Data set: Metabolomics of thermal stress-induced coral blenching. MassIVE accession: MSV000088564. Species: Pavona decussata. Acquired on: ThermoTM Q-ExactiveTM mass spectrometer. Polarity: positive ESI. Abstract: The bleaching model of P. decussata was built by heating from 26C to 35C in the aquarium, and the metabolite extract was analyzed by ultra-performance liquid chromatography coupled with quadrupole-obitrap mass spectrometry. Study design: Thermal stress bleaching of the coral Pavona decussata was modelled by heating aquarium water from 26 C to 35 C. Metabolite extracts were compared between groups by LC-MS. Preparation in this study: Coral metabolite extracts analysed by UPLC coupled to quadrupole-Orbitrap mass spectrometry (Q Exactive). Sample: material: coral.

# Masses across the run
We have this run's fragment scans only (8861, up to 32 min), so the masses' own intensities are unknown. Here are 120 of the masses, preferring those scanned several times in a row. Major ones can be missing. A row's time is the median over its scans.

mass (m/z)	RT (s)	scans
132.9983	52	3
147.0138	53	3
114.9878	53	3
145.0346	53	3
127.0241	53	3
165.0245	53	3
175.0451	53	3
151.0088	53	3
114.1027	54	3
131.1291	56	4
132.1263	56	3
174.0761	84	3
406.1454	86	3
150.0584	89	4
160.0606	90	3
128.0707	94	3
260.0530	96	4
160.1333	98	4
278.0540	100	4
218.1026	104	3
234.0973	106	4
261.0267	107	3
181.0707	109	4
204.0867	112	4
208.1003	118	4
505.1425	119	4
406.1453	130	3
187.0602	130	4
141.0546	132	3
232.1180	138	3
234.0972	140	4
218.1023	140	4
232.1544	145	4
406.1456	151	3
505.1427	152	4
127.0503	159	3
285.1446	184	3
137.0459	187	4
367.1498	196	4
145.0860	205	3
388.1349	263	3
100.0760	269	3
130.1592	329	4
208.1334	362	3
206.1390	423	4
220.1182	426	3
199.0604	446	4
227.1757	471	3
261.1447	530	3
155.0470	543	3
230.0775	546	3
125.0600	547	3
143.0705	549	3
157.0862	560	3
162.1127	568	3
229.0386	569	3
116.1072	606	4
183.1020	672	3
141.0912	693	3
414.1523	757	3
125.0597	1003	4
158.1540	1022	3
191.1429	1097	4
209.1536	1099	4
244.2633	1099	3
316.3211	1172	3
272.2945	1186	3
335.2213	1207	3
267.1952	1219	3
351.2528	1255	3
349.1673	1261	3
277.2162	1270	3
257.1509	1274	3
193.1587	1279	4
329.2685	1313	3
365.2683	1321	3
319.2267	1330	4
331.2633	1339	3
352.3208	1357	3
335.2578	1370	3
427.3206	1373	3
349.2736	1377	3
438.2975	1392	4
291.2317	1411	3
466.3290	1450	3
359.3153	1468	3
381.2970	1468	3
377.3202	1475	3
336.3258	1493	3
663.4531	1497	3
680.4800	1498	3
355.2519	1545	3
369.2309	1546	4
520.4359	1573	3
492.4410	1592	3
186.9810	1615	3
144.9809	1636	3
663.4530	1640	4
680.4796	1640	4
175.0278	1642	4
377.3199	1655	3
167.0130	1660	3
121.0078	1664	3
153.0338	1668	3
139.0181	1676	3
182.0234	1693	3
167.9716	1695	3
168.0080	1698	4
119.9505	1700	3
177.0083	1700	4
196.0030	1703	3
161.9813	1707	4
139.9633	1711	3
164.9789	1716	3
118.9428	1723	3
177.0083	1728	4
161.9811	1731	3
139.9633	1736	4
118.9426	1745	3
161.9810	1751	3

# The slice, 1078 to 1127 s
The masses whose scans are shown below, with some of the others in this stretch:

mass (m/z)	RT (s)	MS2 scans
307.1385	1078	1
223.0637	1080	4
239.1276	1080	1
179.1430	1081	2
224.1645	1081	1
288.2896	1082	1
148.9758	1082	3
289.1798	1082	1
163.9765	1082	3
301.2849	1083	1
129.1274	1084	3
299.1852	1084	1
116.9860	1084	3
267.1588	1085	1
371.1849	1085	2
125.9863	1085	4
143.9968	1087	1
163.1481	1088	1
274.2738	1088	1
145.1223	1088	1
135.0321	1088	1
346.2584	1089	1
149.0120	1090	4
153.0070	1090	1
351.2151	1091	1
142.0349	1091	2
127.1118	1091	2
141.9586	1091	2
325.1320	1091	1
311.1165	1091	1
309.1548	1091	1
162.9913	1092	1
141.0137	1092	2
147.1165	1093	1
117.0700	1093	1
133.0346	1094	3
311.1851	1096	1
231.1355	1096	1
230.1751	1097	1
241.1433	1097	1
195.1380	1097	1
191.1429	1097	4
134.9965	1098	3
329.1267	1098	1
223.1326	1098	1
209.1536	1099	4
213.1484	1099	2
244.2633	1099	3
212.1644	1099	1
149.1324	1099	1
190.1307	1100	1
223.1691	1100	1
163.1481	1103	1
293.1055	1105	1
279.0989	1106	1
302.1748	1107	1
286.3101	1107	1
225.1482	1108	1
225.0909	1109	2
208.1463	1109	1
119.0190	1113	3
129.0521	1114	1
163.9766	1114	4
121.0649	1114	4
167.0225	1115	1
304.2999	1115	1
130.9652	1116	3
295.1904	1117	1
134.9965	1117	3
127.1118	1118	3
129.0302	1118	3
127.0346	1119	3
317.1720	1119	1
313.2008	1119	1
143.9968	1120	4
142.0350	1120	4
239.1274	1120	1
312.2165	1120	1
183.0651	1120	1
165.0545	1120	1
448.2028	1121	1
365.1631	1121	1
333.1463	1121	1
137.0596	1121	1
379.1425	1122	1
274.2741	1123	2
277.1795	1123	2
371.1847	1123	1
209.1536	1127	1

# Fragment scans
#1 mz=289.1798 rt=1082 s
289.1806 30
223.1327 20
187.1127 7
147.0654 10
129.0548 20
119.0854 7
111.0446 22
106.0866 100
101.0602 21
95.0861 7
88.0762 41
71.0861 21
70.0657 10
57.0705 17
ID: Low-mass fragments fit 129.0548 C6H9O3+, 119.0854 C9H11+, 111.0446 C6H7O2+, 101.0602 C5H9O2+, 95.0861 C7H11+, 88.0762 C4H10NO+, 71.0861 C5H11+, 70.0657 C4H8N+, 57.0705 C4H9+.

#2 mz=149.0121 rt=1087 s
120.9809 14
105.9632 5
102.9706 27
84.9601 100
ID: Reads as calcium adduct ion (CaC3H9O4+). (p = 0.72)

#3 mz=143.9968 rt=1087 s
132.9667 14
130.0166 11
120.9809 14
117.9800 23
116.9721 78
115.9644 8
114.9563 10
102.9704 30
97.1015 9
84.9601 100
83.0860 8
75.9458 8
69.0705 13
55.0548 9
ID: Likely inorganic or metal-containing ion. (p = 0.80)

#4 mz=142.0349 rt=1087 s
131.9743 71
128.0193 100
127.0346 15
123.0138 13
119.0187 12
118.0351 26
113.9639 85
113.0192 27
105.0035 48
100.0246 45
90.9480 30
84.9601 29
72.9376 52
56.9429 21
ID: Precursor loses C2H2O to 100.0246.

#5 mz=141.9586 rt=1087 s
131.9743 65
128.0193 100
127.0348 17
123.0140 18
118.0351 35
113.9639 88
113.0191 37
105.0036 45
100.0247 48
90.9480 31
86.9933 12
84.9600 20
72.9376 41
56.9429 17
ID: Reads as iron adduct ion (FeC3H4NO2+). (p = 0.93)

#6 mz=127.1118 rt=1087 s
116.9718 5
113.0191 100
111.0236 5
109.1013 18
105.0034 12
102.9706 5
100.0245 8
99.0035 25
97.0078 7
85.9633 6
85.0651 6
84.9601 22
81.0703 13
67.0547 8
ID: C8H15O+; most likely C8H14O as [M+H]+. No structure assigned. Much of the strong signal is not assigned to this ion.

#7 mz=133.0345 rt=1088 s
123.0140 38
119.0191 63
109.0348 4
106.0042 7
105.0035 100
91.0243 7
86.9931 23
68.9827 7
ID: Reads as magnesium adduct ion (MgC3H9O4+). (p = 0.97)

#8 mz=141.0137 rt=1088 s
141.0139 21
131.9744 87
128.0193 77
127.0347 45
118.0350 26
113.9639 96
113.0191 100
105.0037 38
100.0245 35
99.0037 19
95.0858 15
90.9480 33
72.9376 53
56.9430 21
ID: Likely inorganic or metal-containing ion. This scan alone may not settle the call. (p = 0.78)

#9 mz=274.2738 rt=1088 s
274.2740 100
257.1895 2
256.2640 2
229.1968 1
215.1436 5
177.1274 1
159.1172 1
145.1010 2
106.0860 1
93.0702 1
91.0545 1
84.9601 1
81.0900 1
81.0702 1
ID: Tentative composition C16H36NO2+. This scan alone may not settle the call.

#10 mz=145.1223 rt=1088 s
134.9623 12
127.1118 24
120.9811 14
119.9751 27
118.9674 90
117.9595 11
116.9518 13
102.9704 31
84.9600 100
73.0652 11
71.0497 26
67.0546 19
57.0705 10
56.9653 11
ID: C8H17O2+; most likely C8H16O2 as [M+H]+. No structure assigned. Much of the strong signal is not assigned to this ion.

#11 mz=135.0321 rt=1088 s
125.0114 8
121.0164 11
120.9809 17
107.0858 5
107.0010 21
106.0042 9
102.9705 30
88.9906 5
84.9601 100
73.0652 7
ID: Reads as magnesium adduct ion (MgC3H11O2S+). (p = 0.85)

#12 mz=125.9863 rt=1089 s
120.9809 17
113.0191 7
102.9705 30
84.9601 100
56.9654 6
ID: Reads as calcium adduct ion (CaC3H4NO2+). (p = 0.65)

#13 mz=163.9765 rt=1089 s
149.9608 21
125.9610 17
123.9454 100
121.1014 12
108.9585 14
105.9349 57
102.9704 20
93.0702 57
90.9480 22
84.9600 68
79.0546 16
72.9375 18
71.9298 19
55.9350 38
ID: Likely inorganic or metal-containing ion. This scan alone may not settle the call. (p = 0.78)

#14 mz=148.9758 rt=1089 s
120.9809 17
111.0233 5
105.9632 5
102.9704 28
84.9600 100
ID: Precursor loses CO to 120.9809, CH2O2 to 102.9704, CH2O2 + H2O to 84.9600.

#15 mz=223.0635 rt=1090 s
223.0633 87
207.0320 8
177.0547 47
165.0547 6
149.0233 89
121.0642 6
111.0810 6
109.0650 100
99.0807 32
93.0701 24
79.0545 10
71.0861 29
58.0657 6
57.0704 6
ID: Reads as calcium adduct ion (CaC10H15O3+). This scan alone may not settle the call. (p = 0.78)

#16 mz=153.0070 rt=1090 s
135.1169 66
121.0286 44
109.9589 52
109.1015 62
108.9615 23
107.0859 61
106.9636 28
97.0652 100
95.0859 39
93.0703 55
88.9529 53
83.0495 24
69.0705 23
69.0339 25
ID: Unknown.

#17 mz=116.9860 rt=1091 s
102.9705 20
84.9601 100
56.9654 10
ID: Likely inorganic or metal-containing ion. (p = 0.80)

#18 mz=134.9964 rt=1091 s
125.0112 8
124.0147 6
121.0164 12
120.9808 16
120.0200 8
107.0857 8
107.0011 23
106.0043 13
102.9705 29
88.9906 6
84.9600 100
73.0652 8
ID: Likely metal adduct ion. (p = 0.83)

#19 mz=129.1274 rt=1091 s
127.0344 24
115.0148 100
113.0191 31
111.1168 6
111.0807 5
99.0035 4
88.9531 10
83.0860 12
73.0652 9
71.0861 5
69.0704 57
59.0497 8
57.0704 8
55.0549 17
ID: C8H17O+; most likely C8H16O as [M+H]+. No structure assigned. Much of the strong signal is not assigned to this ion.

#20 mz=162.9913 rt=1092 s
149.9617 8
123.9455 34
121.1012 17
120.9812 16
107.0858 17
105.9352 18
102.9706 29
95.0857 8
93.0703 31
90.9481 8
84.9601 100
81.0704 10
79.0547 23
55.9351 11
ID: Likely inorganic or metal-containing ion. (p = 0.80)

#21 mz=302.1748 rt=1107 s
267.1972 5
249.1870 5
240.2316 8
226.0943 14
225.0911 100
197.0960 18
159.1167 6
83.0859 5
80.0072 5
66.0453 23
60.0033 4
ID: Formula candidates: C18H24NO3+, score 0.73. The first would be C18H23NO3 as [M+H]+. If C18H24NO3+: assigned ions: 225.0911 C15H13O2+, 197.0960 C14H13O+, 159.1167 C12H15+, 83.0859 C6H11+.

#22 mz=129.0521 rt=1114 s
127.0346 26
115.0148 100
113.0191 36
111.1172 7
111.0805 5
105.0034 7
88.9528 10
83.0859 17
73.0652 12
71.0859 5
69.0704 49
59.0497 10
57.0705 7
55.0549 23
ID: Tentative composition C4H10NaO3+. This spectrum alone may not be enough to confirm it. Much of the strong signal is not assigned to this ion.

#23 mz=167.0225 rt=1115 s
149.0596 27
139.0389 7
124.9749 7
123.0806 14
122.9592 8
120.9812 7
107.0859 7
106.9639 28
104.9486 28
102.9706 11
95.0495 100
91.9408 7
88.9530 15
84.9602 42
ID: Unknown.

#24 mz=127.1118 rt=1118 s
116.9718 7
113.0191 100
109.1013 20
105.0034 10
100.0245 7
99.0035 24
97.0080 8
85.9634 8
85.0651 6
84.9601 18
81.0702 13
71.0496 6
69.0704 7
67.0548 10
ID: C8H15O+; most likely C8H14O as [M+H]+. No structure assigned. Much of the strong signal is not assigned to this ion.

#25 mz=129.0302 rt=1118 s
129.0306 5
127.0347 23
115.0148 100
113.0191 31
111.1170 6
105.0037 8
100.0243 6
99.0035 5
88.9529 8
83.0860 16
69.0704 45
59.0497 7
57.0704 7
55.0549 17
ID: No confident match or formula.

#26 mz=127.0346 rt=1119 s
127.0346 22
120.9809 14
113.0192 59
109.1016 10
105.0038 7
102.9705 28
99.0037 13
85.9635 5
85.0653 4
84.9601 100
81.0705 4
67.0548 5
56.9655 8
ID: Precursor loses C2H4 to 99.0037. Low-mass fragments fit 67.0548 C5H7+.

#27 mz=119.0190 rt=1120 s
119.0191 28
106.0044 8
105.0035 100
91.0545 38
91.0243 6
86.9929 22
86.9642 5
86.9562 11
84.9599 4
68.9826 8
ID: Reads as magnesium adduct ion (MgC2H7O4+). (p = 0.97)

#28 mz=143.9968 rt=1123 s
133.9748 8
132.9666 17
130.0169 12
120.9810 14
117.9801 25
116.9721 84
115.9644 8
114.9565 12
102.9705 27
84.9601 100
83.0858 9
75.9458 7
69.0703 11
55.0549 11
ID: Likely inorganic or metal-containing ion. (p = 0.80)

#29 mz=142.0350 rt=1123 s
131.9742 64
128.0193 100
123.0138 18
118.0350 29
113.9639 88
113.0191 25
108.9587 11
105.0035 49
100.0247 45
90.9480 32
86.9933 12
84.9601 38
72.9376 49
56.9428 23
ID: Precursor loses C2H2O to 100.0247.

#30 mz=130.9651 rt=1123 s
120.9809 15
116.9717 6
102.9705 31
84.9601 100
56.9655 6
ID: Likely inorganic or metal-containing ion. (p = 0.80)

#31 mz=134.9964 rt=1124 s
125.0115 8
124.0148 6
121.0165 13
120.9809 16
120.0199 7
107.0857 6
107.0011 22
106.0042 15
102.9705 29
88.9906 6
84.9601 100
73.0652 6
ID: Likely metal adduct ion. (p = 0.83)

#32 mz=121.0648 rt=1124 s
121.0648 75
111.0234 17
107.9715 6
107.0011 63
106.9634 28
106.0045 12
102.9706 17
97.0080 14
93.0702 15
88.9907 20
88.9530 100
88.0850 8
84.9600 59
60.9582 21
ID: Tentative composition C8H9O+. This spectrum alone may not be enough to confirm it. Much of the strong signal is not assigned to this ion.

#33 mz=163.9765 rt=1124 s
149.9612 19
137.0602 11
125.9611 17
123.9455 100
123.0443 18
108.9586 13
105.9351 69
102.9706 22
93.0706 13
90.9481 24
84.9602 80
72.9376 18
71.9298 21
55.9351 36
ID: Likely inorganic or metal-containing ion. (p = 0.80)

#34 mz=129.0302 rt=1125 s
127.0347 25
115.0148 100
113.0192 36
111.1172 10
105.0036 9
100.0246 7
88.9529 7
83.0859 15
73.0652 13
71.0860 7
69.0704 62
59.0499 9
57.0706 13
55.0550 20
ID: Not annotated.

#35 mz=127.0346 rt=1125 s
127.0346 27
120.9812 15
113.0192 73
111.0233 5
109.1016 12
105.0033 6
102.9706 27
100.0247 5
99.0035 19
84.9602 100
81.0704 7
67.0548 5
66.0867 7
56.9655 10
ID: Precursor loses C2H4 to 99.0035. Low-mass fragments fit 67.0548 C5H7+.

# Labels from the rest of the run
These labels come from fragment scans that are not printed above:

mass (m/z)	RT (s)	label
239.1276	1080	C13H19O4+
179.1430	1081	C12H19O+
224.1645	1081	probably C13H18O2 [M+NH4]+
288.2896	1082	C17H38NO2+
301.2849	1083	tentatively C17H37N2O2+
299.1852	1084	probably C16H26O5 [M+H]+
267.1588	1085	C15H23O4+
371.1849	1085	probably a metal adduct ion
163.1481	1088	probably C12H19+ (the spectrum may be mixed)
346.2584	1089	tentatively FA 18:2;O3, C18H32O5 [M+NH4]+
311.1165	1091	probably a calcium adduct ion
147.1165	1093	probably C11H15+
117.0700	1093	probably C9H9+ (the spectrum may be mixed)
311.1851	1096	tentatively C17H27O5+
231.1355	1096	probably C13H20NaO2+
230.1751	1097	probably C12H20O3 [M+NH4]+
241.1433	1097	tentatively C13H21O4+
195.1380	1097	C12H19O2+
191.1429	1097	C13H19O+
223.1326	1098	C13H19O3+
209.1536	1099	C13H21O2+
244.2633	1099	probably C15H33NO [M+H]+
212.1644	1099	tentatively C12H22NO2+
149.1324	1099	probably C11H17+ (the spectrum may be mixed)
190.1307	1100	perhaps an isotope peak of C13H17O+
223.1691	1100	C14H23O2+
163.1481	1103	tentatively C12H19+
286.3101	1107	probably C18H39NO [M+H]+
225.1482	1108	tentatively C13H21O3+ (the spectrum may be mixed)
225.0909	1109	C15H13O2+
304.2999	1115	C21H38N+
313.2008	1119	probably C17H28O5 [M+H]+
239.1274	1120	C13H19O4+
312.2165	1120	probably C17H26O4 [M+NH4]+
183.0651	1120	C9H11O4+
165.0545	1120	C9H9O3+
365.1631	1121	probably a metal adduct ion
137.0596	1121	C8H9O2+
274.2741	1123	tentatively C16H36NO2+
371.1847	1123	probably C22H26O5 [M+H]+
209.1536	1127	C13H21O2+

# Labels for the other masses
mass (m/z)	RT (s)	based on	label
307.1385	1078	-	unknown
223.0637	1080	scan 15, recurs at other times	probably a calcium adduct ion (perhaps background, or a peak's tail)
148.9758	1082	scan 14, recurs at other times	unknown (perhaps background, or a peak's tail)
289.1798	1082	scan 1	unknown
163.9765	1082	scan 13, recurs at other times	probably an inorganic or metal-containing ion (perhaps background, or a peak's tail)
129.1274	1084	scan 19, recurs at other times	probably C8H16O [M+H]+ (the spectrum may be mixed) (perhaps background, or a peak's tail)
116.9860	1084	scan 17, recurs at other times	probably an inorganic or metal-containing ion (perhaps background, or a peak's tail)
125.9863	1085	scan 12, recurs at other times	probably a calcium adduct ion (perhaps background, or a peak's tail)
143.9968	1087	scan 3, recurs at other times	probably an inorganic or metal-containing ion (perhaps background, or a peak's tail)
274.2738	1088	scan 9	tentatively C16H36NO2+
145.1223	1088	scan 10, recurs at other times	probably C8H16O2 [M+H]+ (the spectrum may be mixed) (perhaps background, or a peak's tail)
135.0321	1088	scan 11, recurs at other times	probably a magnesium adduct ion (perhaps background, or a peak's tail)
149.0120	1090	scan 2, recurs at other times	probably a calcium adduct ion (perhaps background, or a peak's tail)
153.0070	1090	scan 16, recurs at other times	unknown (perhaps background, or a peak's tail)
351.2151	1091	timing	probably [M+Na]+ of the molecule that gives 346.2584 (tentatively FA 18:2;O3)
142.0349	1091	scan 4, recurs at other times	unknown (perhaps background, or a peak's tail)
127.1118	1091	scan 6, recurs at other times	probably C8H14O [M+H]+ (the spectrum may be mixed) (perhaps background, or a peak's tail)
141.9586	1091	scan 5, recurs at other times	probably an iron adduct ion (perhaps background, or a peak's tail)
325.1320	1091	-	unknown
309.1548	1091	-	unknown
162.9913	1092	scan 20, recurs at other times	probably an inorganic or metal-containing ion (perhaps background, or a peak's tail)
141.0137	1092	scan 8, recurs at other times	probably an inorganic or metal-containing ion (perhaps background, or a peak's tail)
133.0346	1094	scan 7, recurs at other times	probably a magnesium adduct ion (perhaps background, or a peak's tail)
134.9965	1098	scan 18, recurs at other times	probably a metal adduct ion (perhaps background, or a peak's tail)
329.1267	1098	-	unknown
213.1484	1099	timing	probably [M+H]+ of the molecule that gives 230.1751 (C12H20O3)
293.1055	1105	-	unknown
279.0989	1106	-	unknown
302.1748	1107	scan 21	unknown
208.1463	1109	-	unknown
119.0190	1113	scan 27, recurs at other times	probably a magnesium adduct ion (perhaps background, or a peak's tail)
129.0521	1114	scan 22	tentatively C4H10NaO3+ (the spectrum may be mixed)
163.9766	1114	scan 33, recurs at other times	probably an inorganic or metal-containing ion (perhaps background, or a peak's tail)
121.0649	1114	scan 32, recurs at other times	tentatively C8H9O+ (the spectrum may be mixed) (perhaps background, or a peak's tail)
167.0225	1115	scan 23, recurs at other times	unknown (perhaps background, or a peak's tail)
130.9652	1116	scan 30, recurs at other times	probably an inorganic or metal-containing ion (perhaps background, or a peak's tail)
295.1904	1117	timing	probably [M+H]+ of the molecule that gives 312.2165 (C17H26O4)
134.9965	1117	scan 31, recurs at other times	probably a metal adduct ion (perhaps background, or a peak's tail)
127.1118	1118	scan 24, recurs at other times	probably C8H14O [M+H]+ (the spectrum may be mixed) (perhaps background, or a peak's tail)
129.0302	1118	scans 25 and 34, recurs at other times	unknown (perhaps background, or a peak's tail)
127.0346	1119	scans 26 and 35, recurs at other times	unknown (perhaps background, or a peak's tail)
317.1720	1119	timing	probably [M+Na]+ of the molecule that gives 312.2165 (C17H26O4)
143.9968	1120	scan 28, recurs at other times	probably an inorganic or metal-containing ion (perhaps background, or a peak's tail)
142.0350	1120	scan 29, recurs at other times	unknown (perhaps background, or a peak's tail)
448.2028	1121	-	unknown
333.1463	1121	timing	probably [M+K]+ of the molecule that gives 312.2165 (C17H26O4)
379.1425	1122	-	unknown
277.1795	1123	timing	probably [M+H-H2O]+ of the molecule that gives 312.2165 (C17H26O4)

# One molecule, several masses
- At 1089 s, 2 masses probably come from one molecule, tentatively FA 18:2;O3 (C18H32O5): 346.2584 [M+NH4]+ and 351.2151 [M+Na]+.
- At 1097 s, 2 masses probably come from one molecule, C12H20O3: 230.1751 [M+NH4]+ and 213.1484 [M+H]+.
- At 1120 s, 5 masses probably come from one molecule, C17H26O4: 312.2165 [M+NH4]+, 295.1904 [M+H]+, 317.1720 [M+Na]+, 333.1463 [M+K]+ and 277.1795 [M+H-H2O]+.